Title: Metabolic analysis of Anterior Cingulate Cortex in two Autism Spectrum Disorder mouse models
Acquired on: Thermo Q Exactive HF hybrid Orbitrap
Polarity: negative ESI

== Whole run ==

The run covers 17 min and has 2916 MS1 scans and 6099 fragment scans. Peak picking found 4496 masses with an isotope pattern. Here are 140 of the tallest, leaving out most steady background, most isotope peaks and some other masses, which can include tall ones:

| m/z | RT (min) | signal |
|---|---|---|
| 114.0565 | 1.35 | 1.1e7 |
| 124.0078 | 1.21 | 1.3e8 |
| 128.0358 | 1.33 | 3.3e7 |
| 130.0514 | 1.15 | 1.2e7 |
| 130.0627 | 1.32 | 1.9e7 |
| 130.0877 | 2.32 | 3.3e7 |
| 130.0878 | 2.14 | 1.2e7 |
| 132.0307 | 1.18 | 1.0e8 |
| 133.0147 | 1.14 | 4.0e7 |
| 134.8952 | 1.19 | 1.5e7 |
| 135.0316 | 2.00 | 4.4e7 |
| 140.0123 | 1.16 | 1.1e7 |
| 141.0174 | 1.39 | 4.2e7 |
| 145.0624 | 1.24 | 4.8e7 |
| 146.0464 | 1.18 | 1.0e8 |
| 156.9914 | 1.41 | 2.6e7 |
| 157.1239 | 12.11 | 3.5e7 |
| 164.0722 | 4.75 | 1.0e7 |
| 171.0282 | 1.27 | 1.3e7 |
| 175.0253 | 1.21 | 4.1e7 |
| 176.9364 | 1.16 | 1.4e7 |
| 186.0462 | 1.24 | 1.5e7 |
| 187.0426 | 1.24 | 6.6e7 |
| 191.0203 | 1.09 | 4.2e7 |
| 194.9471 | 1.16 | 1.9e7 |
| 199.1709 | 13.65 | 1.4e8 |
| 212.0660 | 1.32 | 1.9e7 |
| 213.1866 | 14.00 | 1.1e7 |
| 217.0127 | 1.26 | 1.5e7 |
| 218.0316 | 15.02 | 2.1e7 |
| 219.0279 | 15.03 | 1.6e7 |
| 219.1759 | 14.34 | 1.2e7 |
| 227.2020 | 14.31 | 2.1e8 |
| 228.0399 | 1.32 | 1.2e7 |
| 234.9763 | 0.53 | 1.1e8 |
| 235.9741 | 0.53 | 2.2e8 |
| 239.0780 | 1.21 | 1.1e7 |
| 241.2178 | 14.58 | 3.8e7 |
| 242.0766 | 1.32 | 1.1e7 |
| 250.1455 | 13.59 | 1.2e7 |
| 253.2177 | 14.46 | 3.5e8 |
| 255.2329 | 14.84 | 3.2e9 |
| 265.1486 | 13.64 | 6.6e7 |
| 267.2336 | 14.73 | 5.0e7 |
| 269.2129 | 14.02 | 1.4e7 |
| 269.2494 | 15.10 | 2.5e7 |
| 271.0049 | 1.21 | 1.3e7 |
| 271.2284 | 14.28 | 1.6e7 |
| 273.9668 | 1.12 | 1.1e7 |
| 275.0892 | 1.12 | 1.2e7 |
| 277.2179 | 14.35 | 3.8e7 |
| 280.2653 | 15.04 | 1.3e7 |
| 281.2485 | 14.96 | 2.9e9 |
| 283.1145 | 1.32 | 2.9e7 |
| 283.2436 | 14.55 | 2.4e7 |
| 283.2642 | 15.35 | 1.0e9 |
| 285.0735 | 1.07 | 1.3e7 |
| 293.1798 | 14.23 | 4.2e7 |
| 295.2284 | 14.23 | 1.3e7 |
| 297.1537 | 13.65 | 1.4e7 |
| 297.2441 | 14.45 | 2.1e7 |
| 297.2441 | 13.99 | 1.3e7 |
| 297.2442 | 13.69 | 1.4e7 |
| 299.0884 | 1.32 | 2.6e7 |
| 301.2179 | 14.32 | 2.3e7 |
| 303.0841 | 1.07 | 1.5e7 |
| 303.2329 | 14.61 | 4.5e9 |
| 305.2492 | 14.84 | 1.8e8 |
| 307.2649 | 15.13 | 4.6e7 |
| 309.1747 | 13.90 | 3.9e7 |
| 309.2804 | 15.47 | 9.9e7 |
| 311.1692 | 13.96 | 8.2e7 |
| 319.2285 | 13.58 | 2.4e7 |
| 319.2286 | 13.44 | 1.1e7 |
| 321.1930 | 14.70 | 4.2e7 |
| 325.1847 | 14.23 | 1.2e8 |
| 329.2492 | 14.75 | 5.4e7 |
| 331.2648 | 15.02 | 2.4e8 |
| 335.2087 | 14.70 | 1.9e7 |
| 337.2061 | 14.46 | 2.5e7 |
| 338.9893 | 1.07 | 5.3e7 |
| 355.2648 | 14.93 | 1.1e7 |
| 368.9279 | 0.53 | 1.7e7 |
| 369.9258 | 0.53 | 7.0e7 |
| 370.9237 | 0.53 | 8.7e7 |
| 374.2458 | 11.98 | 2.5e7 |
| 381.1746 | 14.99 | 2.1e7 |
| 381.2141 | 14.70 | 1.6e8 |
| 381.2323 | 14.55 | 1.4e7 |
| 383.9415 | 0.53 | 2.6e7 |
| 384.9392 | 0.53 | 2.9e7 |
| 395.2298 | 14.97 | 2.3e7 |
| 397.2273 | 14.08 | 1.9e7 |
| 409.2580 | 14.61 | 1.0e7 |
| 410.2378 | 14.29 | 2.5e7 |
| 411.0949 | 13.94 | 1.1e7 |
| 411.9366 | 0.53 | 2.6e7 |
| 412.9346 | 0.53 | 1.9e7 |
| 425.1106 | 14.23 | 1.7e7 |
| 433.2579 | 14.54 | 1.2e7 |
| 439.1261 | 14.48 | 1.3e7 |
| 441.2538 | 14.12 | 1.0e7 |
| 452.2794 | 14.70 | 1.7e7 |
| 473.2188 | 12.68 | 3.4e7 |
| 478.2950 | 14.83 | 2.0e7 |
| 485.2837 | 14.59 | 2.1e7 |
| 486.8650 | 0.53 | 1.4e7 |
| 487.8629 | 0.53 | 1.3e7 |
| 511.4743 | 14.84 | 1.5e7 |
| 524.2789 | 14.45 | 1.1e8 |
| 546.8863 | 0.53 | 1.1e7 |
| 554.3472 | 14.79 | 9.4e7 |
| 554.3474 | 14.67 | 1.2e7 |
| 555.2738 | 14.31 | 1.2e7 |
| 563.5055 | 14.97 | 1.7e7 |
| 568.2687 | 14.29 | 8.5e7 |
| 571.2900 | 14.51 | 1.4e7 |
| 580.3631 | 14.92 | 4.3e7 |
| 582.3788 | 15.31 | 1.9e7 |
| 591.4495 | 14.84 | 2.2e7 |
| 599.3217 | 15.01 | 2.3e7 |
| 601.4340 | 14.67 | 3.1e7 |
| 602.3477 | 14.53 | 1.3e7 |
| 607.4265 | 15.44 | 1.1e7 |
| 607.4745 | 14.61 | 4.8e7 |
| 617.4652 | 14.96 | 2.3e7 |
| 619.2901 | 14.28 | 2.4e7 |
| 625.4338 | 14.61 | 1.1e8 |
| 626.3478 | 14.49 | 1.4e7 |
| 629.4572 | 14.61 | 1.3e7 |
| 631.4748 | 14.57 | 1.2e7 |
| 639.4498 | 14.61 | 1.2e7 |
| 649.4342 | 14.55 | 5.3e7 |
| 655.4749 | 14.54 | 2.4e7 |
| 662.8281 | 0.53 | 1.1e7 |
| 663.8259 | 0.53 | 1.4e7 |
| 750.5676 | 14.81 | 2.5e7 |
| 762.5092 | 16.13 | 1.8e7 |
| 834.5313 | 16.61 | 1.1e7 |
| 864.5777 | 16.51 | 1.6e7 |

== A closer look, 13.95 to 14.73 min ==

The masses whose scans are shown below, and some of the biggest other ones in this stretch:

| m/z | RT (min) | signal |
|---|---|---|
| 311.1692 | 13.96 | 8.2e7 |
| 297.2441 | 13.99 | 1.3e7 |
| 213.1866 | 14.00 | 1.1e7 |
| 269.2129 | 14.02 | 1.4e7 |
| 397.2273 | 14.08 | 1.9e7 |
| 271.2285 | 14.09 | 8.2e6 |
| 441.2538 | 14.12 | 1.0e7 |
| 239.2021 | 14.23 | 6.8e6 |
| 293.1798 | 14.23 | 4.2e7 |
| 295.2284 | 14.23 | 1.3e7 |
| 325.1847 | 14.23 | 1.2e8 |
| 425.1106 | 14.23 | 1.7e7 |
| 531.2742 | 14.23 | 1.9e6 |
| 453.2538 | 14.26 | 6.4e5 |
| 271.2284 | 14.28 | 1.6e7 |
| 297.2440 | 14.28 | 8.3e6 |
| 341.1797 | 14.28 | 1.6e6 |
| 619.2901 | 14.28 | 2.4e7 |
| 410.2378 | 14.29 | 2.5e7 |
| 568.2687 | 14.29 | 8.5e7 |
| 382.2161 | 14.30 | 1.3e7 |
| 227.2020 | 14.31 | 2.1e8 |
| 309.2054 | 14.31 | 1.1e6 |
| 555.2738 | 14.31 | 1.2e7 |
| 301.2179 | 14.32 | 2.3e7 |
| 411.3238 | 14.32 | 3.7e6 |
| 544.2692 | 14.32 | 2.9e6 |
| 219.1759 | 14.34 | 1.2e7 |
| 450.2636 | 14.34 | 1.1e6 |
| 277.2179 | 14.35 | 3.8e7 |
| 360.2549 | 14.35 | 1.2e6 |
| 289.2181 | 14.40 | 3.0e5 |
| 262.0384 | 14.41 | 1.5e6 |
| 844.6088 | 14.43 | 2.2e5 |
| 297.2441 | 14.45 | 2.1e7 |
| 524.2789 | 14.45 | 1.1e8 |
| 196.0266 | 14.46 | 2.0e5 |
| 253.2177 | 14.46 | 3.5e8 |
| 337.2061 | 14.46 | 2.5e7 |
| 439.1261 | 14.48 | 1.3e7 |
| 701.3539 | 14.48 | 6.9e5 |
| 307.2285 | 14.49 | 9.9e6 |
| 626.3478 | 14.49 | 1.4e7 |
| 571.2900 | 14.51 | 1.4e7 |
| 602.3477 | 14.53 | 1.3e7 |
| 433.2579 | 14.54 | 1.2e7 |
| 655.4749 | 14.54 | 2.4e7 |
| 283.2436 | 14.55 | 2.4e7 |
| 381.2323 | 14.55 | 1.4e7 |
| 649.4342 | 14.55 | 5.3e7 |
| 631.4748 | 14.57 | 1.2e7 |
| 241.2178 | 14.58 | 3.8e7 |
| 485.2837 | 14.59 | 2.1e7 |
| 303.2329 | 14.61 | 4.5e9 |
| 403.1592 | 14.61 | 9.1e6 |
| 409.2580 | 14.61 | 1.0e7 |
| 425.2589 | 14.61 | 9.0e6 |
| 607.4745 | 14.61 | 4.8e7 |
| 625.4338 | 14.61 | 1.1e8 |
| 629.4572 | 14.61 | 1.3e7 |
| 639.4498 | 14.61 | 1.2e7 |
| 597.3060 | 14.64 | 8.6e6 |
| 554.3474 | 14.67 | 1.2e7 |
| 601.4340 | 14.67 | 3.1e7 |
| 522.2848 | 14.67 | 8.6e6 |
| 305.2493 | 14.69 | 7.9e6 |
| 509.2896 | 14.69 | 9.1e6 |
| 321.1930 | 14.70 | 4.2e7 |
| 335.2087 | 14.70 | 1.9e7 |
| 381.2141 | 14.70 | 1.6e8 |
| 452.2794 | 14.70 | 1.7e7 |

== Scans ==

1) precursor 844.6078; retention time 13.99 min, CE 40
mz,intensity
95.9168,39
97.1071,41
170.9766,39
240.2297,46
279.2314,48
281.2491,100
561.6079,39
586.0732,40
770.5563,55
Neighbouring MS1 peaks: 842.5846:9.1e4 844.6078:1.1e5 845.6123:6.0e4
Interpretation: Composition C46H87NO10P-; not identified further. This scan alone may not settle the call.

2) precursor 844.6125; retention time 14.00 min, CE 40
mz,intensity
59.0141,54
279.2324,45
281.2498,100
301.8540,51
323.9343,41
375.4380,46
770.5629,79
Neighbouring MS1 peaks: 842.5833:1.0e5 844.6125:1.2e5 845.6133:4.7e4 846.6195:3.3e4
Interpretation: Composition C46H87NO10P-; not identified further. This scan alone may not settle the call.

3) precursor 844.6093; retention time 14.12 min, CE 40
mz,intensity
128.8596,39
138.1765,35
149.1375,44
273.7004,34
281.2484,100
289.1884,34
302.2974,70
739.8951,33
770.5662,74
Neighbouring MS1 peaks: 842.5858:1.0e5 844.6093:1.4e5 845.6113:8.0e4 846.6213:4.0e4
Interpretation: Best ion formula, uncertain: C46H87NO10P-.

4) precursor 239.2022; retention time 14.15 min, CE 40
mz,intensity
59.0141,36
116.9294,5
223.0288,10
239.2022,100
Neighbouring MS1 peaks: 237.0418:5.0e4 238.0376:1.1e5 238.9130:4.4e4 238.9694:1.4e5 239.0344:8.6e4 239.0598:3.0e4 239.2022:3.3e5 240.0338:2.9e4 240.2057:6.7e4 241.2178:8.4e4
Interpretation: Composition C15H27O2-; not identified further.
Peak assignments: 59.0141 = C2H3O2-; 239.2022 = C15H27O2- (precursor)

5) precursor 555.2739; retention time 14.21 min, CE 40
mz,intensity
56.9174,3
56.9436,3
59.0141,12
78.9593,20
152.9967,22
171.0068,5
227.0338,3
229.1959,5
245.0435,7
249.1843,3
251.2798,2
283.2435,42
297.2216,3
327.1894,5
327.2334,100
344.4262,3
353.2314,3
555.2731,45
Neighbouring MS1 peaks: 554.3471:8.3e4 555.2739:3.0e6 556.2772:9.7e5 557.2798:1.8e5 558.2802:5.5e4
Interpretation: lysophosphatidylglycerol; LPG 22:6; C28H45O9P; [M-H]-. Double-bond position and branching are not determined.
Peak assignments: 59.0141 = C2H3O2-; 78.9593 = O3P-; 152.9967 = C3H6O5P-; 171.0068 = C3H8O6P-; 245.0435 = C6H14O8P-; 283.2435 = C21H31-; 327.2334 = C22H31O2-; 555.2731 = C28H44O9P- (precursor)

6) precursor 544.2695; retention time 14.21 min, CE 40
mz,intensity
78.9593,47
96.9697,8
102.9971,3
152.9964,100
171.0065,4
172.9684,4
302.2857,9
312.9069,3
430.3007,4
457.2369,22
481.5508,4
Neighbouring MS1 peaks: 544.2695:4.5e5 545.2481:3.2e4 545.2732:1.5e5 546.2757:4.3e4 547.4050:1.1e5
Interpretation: Composition C26H43NO9P-; not identified further.
Peak assignments: 78.9593 = O3P-; 96.9697 = H2O4P-; 152.9964 = C3H6O5P-; 171.0065 = C3H8O6P-; 302.2857 = C21H36N-; 457.2369 = C23H38O7P- (C3H5NO2 lost)

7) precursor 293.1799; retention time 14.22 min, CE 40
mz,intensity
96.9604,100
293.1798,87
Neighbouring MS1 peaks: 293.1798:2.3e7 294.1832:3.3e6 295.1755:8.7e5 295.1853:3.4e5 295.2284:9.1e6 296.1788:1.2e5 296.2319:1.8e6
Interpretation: Likely formula C14H30O4S ([M-H]-, ion C14H29O4S-).
Peak assignments: 96.9604 = HO4S-; 293.1798 = C14H29O4S- (precursor)

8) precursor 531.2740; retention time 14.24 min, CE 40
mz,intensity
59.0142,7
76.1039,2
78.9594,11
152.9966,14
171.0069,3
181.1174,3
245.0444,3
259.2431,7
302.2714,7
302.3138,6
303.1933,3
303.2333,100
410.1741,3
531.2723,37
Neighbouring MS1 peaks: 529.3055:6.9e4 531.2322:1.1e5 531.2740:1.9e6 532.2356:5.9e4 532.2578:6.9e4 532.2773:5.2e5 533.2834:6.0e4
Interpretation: LPG 20:4, C26H45O9P, [M-H]-; lysophosphatidylglycerol by its class-specific fragments. Double-bond position and branching are not determined.
Peak assignments: 59.0142 = C2H3O2-; 78.9594 = O3P-; 152.9966 = C3H6O5P-; 259.2431 = C19H31-; 303.2333 = C20H31O2-; 531.2723 = C26H44O9P- (precursor)

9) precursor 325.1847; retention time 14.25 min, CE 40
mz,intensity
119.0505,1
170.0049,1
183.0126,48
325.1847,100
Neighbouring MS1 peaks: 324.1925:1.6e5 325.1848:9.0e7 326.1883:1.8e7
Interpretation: Composition C18H29O3S-; not identified further. Class: Benzene and substituted derivatives.
Peak assignments: 183.0126 = C8H7O3S-; 325.1847 = C18H29O3S- (precursor)

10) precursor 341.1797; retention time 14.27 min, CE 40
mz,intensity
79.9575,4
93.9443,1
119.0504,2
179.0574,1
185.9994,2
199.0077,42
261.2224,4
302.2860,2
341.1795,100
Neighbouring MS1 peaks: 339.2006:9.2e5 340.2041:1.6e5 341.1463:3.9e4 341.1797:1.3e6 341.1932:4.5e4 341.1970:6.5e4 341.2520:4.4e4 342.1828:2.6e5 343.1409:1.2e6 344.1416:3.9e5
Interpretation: Composition C18H29O4S-; not identified further.
Peak assignments: 119.0504 = C8H7O-; 199.0077 = C8H7O4S-; 261.2224 = C18H29O- (SO3 lost); 341.1795 = C18H29O4S- (precursor)

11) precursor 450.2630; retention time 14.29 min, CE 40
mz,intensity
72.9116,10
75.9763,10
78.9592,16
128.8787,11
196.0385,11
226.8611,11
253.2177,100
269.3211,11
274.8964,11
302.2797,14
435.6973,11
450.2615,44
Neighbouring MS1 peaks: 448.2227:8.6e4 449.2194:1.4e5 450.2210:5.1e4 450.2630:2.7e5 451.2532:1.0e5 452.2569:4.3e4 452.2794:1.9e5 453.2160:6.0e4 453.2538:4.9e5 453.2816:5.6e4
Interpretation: Lipid: LPE 16:1 (C21H42NO7P, [M-H]-).
Peak assignments: 78.9592 = O3P-; 196.0385 = C5H11NO5P-; 253.2177 = C16H29O2-; 450.2615 = C21H41NO7P- (precursor)

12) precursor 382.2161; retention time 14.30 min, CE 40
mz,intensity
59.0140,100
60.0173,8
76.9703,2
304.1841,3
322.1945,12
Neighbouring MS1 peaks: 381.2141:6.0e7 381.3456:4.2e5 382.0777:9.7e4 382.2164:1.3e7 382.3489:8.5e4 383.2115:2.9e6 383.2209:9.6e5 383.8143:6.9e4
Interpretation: Precursor ion composition C20H33NO4P-; no structure assigned.

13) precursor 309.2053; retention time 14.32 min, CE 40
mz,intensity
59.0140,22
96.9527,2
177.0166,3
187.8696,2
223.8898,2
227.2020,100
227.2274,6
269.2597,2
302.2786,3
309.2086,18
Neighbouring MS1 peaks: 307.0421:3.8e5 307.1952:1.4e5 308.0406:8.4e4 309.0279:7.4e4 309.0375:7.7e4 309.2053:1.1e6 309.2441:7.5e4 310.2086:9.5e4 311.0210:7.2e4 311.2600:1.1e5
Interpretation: Likely formula C15H30O2 ([M-H+HCOONa]-, ion C16H30NaO4-). This ion alone may not settle the call.
Peak assignments: 59.0140 = C2H3O2-; 227.2020 = C14H27O2- (C2H3NaO2 lost); 309.2086 = C16H30NaO4- (precursor)

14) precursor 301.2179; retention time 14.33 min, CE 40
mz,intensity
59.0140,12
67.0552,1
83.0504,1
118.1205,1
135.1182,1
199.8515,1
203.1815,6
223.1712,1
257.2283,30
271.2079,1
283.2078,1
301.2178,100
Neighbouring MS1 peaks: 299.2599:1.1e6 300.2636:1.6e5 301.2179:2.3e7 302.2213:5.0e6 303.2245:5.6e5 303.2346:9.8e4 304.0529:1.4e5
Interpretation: Lipid FA 20:5 (C20H30O2, [M-H]-), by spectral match. Double-bond position and branching are not determined.
Peak assignments: 59.0140 = C2H3O2-; 83.0504 = C5H7O-; 135.1182 = C10H15-; 203.1815 = C15H23- (C5H6O2 lost); 257.2283 = C19H29- (CO2 lost); 301.2178 = C20H29O2- (precursor)

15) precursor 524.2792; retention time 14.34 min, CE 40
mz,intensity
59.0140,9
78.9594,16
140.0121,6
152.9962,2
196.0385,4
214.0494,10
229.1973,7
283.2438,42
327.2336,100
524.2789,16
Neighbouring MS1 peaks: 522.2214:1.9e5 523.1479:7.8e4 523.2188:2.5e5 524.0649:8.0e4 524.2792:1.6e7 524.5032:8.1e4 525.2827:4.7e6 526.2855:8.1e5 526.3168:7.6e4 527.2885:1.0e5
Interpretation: Lipid: LPE 22:6 (C27H44NO7P, [M-H]-).
Peak assignments: 59.0140 = C2H3O2-; 78.9594 = O3P-; 140.0121 = C2H7NO4P-; 214.0494 = C5H13NO6P-; 229.1973 = C17H25-; 283.2438 = C21H31-; 327.2336 = C22H31O2-; 524.2789 = C27H43NO7P- (precursor)

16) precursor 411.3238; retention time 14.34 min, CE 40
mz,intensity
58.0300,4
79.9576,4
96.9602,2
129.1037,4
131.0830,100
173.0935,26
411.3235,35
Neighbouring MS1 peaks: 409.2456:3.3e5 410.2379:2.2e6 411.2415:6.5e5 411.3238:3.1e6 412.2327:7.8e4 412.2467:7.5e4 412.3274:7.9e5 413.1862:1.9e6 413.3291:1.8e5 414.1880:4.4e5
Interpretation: Composition C23H43N2O4-; not identified further. Class: Carboxylic acids and derivatives.
Peak assignments: 58.0300 = C2H4NO-; 129.1037 = C6H13N2O-; 131.0830 = C5H11N2O2-; 173.0935 = C7H13N2O3-; 411.3235 = C23H43N2O4- (precursor)

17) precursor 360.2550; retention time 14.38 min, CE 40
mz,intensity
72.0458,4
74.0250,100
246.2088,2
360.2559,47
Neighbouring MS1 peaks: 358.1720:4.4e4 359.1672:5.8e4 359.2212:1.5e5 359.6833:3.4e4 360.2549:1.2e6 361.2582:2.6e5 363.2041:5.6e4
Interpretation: Tentatively the lipid FA 20:4 amide of glycine (C22H35NO3, [M-H]-).
Peak assignments: 74.0250 = C2H4NO2-; 360.2559 = C22H34NO3- (precursor)

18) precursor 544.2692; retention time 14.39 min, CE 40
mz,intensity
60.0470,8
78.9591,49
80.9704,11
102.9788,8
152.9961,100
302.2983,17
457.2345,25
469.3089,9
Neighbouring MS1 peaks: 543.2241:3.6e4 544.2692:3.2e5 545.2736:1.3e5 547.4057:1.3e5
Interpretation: Lipid LPS 20:4 (C26H44NO9P, [M-H]-); chains and positions are not fixed.
Peak assignments: 78.9591 = O3P-; 152.9961 = C3H6O5P-

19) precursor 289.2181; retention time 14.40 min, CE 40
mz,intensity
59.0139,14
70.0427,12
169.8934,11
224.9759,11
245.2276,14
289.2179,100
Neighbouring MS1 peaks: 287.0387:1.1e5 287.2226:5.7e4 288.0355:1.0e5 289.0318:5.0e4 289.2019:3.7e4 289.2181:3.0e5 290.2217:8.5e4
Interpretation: Composition C19H29O2-; not identified further.
Peak assignments: 59.0139 = C2H3O2-; 245.2276 = C18H29- (CO2 lost); 289.2179 = C19H29O2- (precursor)

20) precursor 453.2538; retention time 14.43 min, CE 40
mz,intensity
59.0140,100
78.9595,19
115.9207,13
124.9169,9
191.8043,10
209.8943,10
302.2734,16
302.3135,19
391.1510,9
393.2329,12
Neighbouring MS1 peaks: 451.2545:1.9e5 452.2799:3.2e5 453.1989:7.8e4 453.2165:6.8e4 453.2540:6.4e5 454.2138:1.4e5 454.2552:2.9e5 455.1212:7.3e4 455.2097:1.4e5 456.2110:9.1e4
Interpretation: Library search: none. Candidate ion formulas, none certain: C21H43O6P2-, score 0.09. Neutral losses: C2H4O2 to 393.2329.

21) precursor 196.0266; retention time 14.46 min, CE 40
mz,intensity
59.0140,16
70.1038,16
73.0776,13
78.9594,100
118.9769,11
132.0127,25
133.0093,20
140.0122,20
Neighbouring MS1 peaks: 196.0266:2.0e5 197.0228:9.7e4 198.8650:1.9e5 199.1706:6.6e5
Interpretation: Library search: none. Formula: undetermined.

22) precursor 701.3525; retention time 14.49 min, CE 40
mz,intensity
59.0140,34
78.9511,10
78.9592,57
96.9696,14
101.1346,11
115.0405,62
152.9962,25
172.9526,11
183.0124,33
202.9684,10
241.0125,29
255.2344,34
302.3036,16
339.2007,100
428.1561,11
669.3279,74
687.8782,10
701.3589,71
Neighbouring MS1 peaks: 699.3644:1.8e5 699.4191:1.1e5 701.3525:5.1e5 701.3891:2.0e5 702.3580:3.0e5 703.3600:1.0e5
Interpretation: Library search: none. Formula: undetermined. Neutral losses: CH4O to 669.3279.

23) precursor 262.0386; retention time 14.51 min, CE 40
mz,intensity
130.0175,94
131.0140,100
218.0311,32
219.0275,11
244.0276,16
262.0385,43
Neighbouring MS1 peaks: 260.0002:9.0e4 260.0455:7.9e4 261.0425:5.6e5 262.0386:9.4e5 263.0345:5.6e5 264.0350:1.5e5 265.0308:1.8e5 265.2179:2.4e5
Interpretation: Likely metal adduct ion.

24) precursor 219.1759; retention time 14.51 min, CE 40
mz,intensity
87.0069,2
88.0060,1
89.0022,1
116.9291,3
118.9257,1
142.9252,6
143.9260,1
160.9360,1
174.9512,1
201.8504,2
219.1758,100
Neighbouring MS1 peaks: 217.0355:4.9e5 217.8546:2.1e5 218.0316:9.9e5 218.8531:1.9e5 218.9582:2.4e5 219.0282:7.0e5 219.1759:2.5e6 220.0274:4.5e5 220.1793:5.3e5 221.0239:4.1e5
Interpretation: Composition C15H23O-; not identified further.

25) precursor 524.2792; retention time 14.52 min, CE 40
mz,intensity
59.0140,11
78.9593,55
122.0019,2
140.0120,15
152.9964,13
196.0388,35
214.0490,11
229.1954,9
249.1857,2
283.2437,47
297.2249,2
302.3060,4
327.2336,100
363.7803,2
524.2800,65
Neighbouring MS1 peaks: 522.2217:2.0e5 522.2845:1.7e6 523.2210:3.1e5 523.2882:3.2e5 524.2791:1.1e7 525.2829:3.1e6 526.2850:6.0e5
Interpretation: [M-H]- of LPE 22:6, C27H44NO7P (rule-based lipid annotation). Double-bond position and branching are not determined.
Peak assignments: 59.0140 = C2H3O2-; 78.9593 = O3P-; 140.0120 = C2H7NO4P-; 152.9964 = C3H6O5P-; 196.0388 = C5H11NO5P-; 214.0490 = C5H13NO6P-; 283.2437 = C21H31-; 327.2336 = C22H31O2-; 524.2800 = C27H43NO7P- (precursor)

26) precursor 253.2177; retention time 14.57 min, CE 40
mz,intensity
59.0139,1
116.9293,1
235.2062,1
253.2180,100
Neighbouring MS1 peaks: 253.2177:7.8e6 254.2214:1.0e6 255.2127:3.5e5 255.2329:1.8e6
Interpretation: Composition C16H29O2-; not identified further. This ion alone may not settle the call.
Peak assignments: 59.0139 = C2H3O2-; 253.2180 = C16H29O2- (precursor)

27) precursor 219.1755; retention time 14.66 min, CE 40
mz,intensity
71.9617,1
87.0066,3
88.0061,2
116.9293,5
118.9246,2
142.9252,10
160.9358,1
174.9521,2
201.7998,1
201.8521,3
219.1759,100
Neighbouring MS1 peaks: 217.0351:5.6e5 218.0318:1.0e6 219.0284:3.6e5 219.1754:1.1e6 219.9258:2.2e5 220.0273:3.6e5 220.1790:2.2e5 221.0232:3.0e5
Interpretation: Composition C15H23O-; not identified further.

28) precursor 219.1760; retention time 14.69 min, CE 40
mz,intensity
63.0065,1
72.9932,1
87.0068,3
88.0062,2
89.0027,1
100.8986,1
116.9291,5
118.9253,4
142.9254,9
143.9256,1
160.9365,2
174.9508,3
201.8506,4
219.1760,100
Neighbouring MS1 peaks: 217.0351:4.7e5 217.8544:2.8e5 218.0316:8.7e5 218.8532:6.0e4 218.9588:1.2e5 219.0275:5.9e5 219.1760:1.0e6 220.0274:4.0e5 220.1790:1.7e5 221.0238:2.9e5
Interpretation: Composition C15H23O-; not identified further.

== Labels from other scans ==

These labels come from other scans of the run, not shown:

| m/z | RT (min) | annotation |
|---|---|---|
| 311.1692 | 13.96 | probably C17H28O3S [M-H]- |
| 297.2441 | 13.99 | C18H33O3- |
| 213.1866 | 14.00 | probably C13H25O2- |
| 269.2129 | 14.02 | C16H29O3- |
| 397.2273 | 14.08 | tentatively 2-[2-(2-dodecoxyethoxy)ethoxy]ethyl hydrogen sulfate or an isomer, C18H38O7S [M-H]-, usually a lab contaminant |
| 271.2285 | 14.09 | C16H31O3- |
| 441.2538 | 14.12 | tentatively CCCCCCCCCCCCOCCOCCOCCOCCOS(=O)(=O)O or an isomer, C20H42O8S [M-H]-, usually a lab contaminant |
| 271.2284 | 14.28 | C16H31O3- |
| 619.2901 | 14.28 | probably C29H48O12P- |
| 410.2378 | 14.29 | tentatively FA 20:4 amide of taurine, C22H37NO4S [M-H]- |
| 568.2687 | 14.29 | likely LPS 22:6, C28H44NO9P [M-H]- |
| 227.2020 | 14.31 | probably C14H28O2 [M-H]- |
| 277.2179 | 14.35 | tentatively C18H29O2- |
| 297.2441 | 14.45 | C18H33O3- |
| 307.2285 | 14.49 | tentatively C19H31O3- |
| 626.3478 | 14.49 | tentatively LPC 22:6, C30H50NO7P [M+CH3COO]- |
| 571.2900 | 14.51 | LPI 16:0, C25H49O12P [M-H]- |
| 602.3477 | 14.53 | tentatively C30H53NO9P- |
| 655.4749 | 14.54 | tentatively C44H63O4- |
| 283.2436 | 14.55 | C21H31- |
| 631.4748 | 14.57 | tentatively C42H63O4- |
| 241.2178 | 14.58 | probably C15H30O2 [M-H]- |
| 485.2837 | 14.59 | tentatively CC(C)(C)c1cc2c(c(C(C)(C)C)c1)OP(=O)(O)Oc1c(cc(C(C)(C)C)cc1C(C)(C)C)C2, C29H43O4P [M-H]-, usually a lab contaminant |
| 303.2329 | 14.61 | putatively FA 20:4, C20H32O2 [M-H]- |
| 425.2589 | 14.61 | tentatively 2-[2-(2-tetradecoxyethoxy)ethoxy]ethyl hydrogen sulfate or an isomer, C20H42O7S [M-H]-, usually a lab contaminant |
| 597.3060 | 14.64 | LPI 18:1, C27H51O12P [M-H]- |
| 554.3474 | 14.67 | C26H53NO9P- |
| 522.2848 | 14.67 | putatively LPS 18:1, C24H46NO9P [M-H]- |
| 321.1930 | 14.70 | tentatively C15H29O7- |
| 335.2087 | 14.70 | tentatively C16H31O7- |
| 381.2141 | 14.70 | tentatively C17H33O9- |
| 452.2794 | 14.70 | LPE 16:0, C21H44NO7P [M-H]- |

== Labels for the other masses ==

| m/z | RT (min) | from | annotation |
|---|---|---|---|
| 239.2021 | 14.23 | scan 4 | C15H27O2- |
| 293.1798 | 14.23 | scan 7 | probably C14H30O4S [M-H]- |
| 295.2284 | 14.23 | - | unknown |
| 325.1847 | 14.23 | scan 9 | C18H29O3S- |
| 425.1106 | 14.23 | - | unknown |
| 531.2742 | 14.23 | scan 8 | LPG 20:4, C26H45O9P [M-H]- |
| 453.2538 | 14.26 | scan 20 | unknown |
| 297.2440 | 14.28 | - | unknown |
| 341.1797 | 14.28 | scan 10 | C18H29O4S- |
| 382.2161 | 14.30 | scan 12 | C20H33NO4P- |
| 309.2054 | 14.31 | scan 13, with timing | probably [M-H+CH3COONa]- of the molecule that gives 227.2020 (C14H28O2) |
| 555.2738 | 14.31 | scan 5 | LPG 22:6, C28H45O9P [M-H]- |
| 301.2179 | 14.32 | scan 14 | putatively FA 20:5, C20H30O2 [M-H]- |
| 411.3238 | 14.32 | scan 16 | C23H43N2O4- |
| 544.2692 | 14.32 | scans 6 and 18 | LPS 20:4, C26H44NO9P [M-H]- |
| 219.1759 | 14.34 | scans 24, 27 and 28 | probably C15H23O- |
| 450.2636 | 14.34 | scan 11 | LPE 16:1, C21H42NO7P [M-H]- |
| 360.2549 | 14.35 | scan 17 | tentatively FA 20:4 amide of glycine, C22H35NO3 [M-H]- |
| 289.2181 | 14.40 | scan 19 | C19H29O2- |
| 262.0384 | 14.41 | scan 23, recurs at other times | probably a metal adduct ion (perhaps background, or a peak's tail) |
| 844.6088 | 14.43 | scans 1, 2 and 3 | probably C46H87NO10P- |
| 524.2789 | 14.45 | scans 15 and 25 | LPE 22:6, C27H44NO7P [M-H]- |
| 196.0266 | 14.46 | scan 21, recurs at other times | unknown (perhaps background, or a peak's tail) |
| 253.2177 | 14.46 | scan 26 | probably C16H29O2- |
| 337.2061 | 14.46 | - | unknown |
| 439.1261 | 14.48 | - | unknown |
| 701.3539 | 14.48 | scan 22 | unknown |
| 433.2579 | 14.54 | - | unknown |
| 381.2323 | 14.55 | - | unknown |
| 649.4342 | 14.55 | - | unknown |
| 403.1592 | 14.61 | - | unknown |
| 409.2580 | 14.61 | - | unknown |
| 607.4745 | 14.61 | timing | probably [2M-H]- of the molecule that gives 303.2329 (putatively FA 20:4) |
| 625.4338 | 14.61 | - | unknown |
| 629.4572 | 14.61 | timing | probably [2M+Na-2H]- of the molecule that gives 303.2329 (putatively FA 20:4) |
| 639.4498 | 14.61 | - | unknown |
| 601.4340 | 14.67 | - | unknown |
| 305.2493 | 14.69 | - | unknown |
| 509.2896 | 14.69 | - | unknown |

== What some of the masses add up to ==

- At 14.31 min, 2 masses probably come from one molecule, C14H28O2: 227.2020 [M-H]- and 309.2054 [M-H+CH3COONa]-.
- At 14.61 min, 3 masses probably come from one molecule, putatively FA 20:4 (C20H32O2): 303.2329 [M-H]-, 607.4745 [2M-H]- and 629.4572 [2M+Na-2H]-.